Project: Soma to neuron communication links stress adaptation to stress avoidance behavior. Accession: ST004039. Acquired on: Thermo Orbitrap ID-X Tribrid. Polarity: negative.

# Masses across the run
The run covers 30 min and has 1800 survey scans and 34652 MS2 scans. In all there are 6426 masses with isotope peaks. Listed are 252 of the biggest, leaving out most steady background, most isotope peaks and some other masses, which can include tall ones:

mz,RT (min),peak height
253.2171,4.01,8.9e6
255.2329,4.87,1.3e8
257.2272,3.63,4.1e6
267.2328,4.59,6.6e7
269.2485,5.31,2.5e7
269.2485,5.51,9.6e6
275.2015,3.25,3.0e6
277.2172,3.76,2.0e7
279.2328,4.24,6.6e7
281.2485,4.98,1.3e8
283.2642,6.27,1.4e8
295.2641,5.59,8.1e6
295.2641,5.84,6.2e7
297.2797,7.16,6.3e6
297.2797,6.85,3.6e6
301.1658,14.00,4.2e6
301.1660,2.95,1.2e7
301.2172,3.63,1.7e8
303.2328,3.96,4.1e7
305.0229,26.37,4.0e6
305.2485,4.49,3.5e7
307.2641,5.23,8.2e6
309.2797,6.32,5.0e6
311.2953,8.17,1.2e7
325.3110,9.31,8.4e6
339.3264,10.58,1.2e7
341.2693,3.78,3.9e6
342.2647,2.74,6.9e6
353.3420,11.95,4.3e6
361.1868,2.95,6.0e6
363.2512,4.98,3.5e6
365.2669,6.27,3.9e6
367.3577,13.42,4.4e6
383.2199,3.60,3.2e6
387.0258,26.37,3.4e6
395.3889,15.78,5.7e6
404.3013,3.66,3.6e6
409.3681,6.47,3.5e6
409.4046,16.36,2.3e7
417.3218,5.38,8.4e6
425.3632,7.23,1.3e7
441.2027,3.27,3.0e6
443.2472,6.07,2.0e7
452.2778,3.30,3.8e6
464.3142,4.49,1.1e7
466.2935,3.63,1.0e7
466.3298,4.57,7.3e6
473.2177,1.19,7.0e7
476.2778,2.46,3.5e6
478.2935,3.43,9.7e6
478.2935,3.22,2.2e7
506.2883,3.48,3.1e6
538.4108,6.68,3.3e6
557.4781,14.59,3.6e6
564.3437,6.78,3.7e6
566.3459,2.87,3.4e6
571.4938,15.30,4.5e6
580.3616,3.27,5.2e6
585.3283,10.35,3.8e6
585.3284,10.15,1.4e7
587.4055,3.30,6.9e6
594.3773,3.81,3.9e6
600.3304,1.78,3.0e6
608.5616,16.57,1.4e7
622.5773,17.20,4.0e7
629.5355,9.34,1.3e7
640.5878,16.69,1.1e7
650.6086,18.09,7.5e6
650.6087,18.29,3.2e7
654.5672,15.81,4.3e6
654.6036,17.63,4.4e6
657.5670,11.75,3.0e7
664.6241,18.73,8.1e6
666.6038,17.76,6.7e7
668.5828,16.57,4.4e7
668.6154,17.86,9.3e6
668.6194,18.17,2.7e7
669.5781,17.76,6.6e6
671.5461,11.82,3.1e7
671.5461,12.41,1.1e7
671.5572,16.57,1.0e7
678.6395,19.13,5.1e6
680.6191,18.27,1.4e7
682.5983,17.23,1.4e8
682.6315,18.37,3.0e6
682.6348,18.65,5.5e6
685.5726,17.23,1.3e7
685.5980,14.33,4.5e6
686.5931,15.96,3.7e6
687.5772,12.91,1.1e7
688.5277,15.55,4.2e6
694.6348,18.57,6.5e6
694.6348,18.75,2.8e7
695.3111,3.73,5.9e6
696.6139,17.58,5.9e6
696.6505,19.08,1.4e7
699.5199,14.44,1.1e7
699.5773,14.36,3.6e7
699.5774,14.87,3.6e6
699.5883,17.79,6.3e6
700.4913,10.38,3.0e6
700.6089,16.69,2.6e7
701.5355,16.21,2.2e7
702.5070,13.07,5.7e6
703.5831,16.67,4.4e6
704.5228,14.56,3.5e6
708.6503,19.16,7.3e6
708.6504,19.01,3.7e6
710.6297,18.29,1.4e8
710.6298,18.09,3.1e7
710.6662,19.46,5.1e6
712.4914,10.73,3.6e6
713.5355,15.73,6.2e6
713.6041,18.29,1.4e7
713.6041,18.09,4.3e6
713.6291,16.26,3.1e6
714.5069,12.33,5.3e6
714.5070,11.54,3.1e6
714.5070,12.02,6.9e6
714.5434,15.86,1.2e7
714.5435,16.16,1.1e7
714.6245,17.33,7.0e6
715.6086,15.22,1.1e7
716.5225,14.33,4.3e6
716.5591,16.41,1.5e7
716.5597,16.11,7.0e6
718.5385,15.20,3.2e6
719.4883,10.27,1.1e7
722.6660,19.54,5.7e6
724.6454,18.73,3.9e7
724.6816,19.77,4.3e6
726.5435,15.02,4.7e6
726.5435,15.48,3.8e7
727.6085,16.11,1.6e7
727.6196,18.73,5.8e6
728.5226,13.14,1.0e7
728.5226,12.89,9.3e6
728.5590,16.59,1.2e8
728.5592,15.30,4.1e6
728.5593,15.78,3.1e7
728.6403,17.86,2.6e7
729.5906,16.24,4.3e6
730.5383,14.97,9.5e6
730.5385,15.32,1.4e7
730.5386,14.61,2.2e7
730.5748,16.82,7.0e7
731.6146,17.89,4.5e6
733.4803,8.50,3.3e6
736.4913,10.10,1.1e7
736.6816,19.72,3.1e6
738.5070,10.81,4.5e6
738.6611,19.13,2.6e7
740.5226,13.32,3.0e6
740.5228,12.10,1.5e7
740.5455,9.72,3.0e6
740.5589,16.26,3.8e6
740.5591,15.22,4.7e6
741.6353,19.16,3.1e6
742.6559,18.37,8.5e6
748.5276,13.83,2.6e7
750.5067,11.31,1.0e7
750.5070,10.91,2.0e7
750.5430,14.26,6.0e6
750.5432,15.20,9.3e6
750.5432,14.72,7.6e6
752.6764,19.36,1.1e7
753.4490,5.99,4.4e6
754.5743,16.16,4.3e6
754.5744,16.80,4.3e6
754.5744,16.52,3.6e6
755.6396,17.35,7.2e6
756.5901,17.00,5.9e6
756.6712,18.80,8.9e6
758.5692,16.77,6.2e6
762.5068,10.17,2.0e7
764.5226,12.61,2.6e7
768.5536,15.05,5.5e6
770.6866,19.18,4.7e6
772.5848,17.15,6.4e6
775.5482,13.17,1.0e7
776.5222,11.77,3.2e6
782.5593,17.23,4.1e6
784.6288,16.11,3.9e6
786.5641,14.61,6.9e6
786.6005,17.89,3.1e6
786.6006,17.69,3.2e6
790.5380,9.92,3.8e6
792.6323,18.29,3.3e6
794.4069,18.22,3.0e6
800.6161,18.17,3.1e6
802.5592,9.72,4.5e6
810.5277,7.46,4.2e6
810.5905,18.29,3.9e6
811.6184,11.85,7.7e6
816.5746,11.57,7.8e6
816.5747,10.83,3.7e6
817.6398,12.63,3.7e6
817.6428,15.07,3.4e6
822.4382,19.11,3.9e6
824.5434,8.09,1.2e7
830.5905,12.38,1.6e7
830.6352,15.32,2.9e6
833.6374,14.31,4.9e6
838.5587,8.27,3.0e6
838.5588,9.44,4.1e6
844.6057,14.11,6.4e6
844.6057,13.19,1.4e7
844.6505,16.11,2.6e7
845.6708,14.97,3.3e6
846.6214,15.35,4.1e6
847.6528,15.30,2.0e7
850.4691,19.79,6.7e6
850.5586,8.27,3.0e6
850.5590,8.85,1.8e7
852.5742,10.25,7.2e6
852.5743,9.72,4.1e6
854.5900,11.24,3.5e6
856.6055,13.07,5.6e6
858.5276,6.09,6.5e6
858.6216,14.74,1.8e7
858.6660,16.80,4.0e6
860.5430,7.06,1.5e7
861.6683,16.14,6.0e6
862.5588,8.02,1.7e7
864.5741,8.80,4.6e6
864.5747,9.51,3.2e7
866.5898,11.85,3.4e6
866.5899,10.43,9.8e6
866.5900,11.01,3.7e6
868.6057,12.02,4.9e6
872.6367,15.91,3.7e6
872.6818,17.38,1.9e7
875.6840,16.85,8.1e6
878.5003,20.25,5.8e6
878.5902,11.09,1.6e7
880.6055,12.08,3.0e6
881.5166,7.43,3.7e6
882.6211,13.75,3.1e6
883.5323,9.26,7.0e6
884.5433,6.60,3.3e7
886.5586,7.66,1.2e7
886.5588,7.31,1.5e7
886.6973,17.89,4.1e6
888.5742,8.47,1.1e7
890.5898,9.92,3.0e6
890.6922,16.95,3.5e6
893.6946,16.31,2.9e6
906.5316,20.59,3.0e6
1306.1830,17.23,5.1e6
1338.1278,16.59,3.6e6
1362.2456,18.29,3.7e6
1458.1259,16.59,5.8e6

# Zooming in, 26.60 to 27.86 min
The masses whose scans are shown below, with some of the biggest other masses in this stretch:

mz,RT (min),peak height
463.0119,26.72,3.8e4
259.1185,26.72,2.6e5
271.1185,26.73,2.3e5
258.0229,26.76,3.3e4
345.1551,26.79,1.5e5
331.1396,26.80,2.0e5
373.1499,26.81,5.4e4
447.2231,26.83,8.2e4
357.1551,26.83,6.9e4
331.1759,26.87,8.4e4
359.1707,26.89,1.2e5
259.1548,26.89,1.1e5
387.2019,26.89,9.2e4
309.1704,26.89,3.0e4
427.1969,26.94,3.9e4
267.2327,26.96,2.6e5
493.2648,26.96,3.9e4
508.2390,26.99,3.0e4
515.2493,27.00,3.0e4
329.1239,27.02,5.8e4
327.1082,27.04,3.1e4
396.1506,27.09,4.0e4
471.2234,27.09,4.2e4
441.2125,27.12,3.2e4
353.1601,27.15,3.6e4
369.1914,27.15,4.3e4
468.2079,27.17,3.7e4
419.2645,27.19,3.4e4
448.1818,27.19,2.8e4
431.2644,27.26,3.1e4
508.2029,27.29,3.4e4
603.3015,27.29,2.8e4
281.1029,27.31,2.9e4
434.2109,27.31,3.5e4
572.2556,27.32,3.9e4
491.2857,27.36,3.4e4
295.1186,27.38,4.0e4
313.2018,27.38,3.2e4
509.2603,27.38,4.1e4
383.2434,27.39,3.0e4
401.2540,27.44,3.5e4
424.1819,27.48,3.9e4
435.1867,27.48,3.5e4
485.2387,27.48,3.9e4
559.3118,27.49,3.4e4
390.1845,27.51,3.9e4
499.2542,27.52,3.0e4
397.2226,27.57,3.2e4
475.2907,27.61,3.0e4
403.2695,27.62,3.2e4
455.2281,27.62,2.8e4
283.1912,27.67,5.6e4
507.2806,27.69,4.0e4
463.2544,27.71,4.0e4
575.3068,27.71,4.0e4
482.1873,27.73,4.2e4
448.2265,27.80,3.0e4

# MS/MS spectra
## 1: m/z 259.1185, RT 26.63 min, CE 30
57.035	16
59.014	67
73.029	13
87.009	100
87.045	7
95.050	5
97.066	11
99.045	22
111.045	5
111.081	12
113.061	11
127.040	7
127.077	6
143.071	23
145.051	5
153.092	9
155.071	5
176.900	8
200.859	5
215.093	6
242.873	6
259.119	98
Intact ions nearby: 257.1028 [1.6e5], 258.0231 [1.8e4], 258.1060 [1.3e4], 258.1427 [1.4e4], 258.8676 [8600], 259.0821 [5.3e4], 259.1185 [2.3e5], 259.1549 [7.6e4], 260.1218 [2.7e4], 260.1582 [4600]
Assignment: Composition C12H19O6-; not identified further.
Assigned peaks:
- 57.035 C3H5O-
- 59.014 C2H3O2-
- 73.029 C3H5O2-
- 87.009 C3H3O3-
- 87.045 C4H7O2-
- 95.050 C6H7O-
- 97.066 C6H9O-
- 99.045 C5H7O2-
- 111.045 C6H7O2-
- 111.081 C7H11O-
- 113.061 C6H9O2-
- 127.040 C6H7O3-
- 127.077 C7H11O2-
- 143.071 C7H11O3-
- 145.051 C6H9O4-
- 153.092 C9H13O2-
- 155.071 C8H11O3-
- 259.119 C12H19O6- precursor

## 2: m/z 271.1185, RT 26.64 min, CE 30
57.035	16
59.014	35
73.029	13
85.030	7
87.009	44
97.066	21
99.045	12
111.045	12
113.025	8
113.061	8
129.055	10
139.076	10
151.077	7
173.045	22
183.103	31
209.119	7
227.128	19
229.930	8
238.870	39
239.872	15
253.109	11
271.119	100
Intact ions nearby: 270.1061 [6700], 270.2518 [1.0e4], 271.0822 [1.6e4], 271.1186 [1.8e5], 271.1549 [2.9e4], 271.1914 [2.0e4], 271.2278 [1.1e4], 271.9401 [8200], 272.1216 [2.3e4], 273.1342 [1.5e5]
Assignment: Composition C13H19O6-; not identified further. This ion alone may not settle the call.
Assigned peaks:
- 57.035 C3H5O-
- 59.014 C2H3O2-
- 73.029 C3H5O2-
- 85.030 C4H5O2-
- 87.009 C3H3O3-
- 97.066 C6H9O-
- 99.045 C5H7O2-
- 111.045 C6H7O2-
- 113.025 C5H5O3-
- 113.061 C6H9O2-
- 129.055 C6H9O3-
- 139.076 C8H11O2-
- 151.077 C9H11O2-
- 173.045 C7H9O5-
- 183.103 C10H15O3-
- 209.119 C12H17O3-
- 227.128 C12H19O4-
- 271.119 C13H19O6- precursor

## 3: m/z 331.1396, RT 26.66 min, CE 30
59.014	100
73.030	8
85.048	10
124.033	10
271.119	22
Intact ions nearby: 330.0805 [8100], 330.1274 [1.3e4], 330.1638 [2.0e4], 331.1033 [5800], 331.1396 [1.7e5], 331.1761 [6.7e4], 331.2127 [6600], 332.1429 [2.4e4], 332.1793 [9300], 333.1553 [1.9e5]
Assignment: Composition C15H23O8-; not identified further.
Assigned peaks:
- 59.014 C2H3O2-
- 73.030 C3H5O2-
- 271.119 C13H19O6-

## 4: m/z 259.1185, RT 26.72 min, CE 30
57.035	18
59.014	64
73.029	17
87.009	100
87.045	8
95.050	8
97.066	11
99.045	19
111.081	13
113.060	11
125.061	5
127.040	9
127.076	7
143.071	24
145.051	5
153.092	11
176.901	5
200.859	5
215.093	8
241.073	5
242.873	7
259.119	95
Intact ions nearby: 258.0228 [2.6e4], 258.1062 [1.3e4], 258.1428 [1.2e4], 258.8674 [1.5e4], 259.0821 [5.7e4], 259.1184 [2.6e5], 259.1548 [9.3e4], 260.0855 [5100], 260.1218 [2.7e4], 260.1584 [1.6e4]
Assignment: Composition C12H19O6-; not identified further.
Assigned peaks:
- 57.035 C3H5O-
- 59.014 C2H3O2-
- 73.029 C3H5O2-
- 87.009 C3H3O3-
- 87.045 C4H7O2-
- 95.050 C6H7O-
- 97.066 C6H9O-
- 99.045 C5H7O2-
- 111.081 C7H11O-
- 113.060 C6H9O2-
- 125.061 C7H9O2-
- 127.040 C6H7O3-
- 127.076 C7H11O2-
- 143.071 C7H11O3-
- 145.051 C6H9O4-
- 153.092 C9H13O2-
- 215.093 C10H15O5-
- 259.119 C12H19O6- precursor

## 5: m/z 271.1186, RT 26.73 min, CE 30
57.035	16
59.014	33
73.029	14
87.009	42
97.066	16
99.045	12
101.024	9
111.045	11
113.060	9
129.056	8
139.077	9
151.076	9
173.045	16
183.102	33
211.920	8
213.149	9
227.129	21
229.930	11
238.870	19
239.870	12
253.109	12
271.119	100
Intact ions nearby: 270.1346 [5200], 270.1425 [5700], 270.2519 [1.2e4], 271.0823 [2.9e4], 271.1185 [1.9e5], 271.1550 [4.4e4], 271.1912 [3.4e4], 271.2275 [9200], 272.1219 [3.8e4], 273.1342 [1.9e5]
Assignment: Composition C13H19O6-; not identified further.
Assigned peaks:
- 57.035 C3H5O-
- 59.014 C2H3O2-
- 73.029 C3H5O2-
- 87.009 C3H3O3-
- 97.066 C6H9O-
- 99.045 C5H7O2-
- 101.024 C4H5O3-
- 111.045 C6H7O2-
- 113.060 C6H9O2-
- 129.056 C6H9O3-
- 139.077 C8H11O2-
- 151.076 C9H11O2-
- 173.045 C7H9O5-
- 183.102 C10H15O3-
- 227.129 C12H19O4-
- 253.109 C13H17O5-
- 271.119 C13H19O6- precursor

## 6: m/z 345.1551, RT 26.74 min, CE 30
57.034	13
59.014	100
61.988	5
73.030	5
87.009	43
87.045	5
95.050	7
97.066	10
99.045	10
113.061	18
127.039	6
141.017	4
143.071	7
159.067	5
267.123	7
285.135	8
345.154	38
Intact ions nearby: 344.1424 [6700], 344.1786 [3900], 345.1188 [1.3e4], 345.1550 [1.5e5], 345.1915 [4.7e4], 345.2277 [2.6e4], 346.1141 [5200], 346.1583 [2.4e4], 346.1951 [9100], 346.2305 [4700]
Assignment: Composition C16H25O8-; not identified further.
Assigned peaks:
- 57.034 C3H5O-
- 59.014 C2H3O2-
- 73.030 C3H5O2-
- 87.009 C3H3O3-
- 87.045 C4H7O2-
- 95.050 C6H7O-
- 97.066 C6H9O-
- 99.045 C5H7O2-
- 113.061 C6H9O2-
- 127.039 C6H7O3-
- 143.071 C7H11O3-
- 159.067 C7H11O4-
- 267.123 C14H19O5-
- 285.135 C14H21O6-
- 345.154 C16H25O8- precursor

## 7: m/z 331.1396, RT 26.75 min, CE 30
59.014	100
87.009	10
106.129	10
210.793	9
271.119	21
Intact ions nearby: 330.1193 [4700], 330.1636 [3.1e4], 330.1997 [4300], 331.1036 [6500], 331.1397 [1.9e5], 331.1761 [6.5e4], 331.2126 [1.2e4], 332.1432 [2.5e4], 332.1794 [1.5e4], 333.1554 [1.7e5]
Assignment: Composition C15H23O8-; not identified further.
Assigned peaks:
- 59.014 C2H3O2-
- 87.009 C3H3O3-
- 271.119 C13H19O6-

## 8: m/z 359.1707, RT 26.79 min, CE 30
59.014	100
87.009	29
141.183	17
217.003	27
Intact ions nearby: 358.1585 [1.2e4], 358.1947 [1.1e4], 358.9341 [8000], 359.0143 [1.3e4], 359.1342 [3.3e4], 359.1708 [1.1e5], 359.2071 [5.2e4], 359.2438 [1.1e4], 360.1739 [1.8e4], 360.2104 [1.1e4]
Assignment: Composition C17H27O8-; not identified further.
Assigned peaks:
- 59.014 C2H3O2-
- 87.009 C3H3O3-

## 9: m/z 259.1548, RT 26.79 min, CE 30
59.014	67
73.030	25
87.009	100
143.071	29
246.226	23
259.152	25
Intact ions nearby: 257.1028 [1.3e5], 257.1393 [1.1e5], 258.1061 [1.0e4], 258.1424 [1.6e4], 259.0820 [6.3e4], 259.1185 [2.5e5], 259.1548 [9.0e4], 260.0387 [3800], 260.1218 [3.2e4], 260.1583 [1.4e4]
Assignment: Composition C13H23O5-; not identified further.
Assigned peaks:
- 59.014 C2H3O2-
- 73.030 C3H5O2-
- 87.009 C3H3O3-
- 143.071 C7H11O3-

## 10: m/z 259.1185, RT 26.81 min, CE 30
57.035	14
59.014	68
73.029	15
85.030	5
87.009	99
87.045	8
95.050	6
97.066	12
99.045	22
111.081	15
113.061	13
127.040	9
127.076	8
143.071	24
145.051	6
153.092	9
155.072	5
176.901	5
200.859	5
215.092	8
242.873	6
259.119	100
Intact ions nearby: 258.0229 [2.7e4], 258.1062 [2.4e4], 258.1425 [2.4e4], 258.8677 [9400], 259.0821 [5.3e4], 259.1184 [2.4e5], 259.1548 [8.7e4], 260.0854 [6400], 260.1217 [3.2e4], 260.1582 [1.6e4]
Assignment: Composition C12H19O6-; not identified further.
Assigned peaks:
- 57.035 C3H5O-
- 59.014 C2H3O2-
- 73.029 C3H5O2-
- 85.030 C4H5O2-
- 87.009 C3H3O3-
- 87.045 C4H7O2-
- 95.050 C6H7O-
- 97.066 C6H9O-
- 99.045 C5H7O2-
- 111.081 C7H11O-
- 113.061 C6H9O2-
- 127.040 C6H7O3-
- 127.076 C7H11O2-
- 143.071 C7H11O3-
- 145.051 C6H9O4-
- 153.092 C9H13O2-
- 155.072 C8H11O3-
- 215.092 C10H15O5-
- 259.119 C12H19O6- precursor

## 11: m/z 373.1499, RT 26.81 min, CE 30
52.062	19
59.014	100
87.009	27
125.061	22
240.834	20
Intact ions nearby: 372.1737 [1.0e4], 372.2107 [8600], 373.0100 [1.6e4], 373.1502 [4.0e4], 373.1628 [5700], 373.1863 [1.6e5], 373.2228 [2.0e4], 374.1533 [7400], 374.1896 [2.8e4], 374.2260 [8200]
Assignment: Composition C17H25O9-; not identified further.
Assigned peaks:
- 59.014 C2H3O2-
- 87.009 C3H3O3-
- 125.061 C7H9O2-

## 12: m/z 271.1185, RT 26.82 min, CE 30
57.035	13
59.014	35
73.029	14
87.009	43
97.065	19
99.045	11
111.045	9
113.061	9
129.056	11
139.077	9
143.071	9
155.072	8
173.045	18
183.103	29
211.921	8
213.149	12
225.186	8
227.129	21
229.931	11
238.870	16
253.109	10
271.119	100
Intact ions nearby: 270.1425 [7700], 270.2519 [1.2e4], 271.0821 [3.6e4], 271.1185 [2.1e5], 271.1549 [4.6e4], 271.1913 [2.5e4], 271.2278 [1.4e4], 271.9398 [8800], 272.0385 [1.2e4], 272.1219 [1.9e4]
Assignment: Composition C13H19O6-; not identified further.
Assigned peaks:
- 57.035 C3H5O-
- 59.014 C2H3O2-
- 73.029 C3H5O2-
- 87.009 C3H3O3-
- 97.065 C6H9O-
- 99.045 C5H7O2-
- 111.045 C6H7O2-
- 113.061 C6H9O2-
- 129.056 C6H9O3-
- 139.077 C8H11O2-
- 143.071 C7H11O3-
- 155.072 C8H11O3-
- 173.045 C7H9O5-
- 183.103 C10H15O3-
- 227.129 C12H19O4-
- 253.109 C13H17O5-
- 271.119 C13H19O6- precursor

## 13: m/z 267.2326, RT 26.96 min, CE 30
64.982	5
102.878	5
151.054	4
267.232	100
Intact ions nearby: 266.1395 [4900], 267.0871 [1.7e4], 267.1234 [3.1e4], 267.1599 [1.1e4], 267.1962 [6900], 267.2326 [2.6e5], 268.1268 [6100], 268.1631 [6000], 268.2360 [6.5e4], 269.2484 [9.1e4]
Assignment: Composition C17H31O2-; not identified further. A better scan would help confirm this.

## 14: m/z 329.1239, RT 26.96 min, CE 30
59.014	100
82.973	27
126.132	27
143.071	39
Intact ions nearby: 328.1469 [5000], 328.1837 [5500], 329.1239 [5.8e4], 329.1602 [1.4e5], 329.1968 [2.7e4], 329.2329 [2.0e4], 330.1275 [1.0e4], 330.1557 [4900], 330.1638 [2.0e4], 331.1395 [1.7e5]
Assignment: Composition C15H21O8-; not identified further. A better scan would help confirm this. The spectrum may be mixed.
Assigned peaks:
- 59.014 C2H3O2-
- 143.071 C7H11O3-

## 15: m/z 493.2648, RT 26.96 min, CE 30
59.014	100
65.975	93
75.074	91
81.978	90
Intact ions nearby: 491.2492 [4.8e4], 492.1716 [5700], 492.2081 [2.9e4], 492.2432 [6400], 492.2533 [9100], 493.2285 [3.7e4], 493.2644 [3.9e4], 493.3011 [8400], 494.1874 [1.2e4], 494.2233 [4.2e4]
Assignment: Tentative composition C23H41O11-. This ion alone may not settle the call. Much of the strong signal is not assigned to this ion. The spectrum may be mixed.

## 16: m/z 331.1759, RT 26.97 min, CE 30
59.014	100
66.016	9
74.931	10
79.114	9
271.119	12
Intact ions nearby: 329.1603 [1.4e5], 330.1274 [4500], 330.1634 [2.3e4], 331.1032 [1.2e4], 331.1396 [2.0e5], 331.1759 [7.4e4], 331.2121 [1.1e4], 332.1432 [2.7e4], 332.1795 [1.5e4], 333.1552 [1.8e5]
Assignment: Tentative composition C16H27O7-. The spectrum may be mixed.
Assigned peaks:
- 59.014 C2H3O2-
- 271.119 C13H19O6-

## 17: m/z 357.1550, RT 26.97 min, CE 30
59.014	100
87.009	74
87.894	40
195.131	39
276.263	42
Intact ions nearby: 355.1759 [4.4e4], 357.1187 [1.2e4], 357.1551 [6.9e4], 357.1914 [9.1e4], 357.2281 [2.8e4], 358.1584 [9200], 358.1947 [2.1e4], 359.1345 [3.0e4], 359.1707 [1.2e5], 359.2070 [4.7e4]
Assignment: Tentative composition C17H25O8-. The spectrum may be mixed.
Assigned peaks:
- 59.014 C2H3O2-
- 87.009 C3H3O3-

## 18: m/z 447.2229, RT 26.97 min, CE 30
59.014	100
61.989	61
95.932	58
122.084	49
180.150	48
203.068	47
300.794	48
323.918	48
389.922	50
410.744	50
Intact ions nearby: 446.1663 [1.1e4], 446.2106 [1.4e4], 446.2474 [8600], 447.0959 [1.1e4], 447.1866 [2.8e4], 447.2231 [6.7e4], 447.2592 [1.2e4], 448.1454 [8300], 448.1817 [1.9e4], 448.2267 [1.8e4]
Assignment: Tentative composition C21H35O10-. Much of the strong signal is not assigned to this ion. The spectrum may be mixed.

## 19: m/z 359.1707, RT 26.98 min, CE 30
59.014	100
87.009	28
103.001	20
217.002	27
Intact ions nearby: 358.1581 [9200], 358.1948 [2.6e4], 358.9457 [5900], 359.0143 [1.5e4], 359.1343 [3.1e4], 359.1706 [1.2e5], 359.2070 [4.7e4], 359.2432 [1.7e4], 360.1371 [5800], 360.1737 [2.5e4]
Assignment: Tentative composition C17H27O8-. The spectrum may be mixed.
Assigned peaks:
- 59.014 C2H3O2-
- 87.009 C3H3O3-

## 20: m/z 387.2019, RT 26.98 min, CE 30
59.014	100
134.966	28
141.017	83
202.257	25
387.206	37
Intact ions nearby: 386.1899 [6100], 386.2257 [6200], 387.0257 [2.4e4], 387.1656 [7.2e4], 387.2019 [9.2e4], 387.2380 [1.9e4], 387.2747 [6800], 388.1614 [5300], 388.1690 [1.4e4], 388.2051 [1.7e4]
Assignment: Tentative composition C19H31O8-. The spectrum may be mixed.

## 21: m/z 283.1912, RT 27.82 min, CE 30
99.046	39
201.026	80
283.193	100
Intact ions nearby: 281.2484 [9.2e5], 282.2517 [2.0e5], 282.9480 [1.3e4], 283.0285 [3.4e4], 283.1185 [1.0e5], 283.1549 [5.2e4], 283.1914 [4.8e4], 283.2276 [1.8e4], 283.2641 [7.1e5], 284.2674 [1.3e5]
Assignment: Composition C16H27O4-; not identified further. A better scan would help confirm this. The spectrum may be mixed.

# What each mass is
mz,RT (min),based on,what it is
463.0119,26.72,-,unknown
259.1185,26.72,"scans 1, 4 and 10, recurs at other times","C12H19O6- (perhaps background, or a peak's tail)"
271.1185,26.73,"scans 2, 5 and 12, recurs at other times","probably C13H19O6- (perhaps background, or a peak's tail)"
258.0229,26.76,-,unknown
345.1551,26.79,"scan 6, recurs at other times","C16H25O8- (perhaps background, or a peak's tail)"
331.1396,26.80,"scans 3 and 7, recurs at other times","C15H23O8- (perhaps background, or a peak's tail)"
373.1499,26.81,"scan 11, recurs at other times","C17H25O9- (perhaps background, or a peak's tail)"
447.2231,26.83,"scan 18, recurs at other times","tentatively C21H35O10- (the spectrum may be mixed) (perhaps background, or a peak's tail)"
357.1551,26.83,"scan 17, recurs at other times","tentatively C17H25O8- (the spectrum may be mixed) (perhaps background, or a peak's tail)"
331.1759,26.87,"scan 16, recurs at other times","tentatively C16H27O7- (the spectrum may be mixed) (perhaps background, or a peak's tail)"
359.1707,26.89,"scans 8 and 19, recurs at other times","C17H27O8- (perhaps background, or a peak's tail)"
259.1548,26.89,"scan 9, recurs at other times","C13H23O5- (perhaps background, or a peak's tail)"
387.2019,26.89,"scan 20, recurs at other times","tentatively C19H31O8- (the spectrum may be mixed) (perhaps background, or a peak's tail)"
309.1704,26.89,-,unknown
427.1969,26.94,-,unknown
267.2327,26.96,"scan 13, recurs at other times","probably C17H31O2- (perhaps background, or a peak's tail)"
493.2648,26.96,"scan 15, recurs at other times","tentatively C23H41O11- (the spectrum may be mixed) (perhaps background, or a peak's tail)"
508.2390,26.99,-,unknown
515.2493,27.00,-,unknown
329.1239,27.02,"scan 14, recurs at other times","probably C15H21O8- (the spectrum may be mixed) (perhaps background, or a peak's tail)"
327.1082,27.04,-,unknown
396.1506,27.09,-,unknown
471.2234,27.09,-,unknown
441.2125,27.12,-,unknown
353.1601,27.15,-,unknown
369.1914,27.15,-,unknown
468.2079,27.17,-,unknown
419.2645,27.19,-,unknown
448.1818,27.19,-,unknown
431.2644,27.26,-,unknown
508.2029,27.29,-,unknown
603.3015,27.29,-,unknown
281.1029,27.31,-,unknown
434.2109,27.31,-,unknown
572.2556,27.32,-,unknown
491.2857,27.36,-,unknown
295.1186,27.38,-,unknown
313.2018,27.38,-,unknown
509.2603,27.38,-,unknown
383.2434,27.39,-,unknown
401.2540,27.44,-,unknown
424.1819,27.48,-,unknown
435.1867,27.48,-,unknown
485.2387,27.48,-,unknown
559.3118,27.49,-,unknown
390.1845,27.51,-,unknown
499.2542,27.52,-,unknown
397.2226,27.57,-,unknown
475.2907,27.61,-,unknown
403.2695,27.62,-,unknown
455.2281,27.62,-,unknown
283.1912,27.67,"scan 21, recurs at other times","probably C16H27O4- (the spectrum may be mixed) (perhaps background, or a peak's tail)"
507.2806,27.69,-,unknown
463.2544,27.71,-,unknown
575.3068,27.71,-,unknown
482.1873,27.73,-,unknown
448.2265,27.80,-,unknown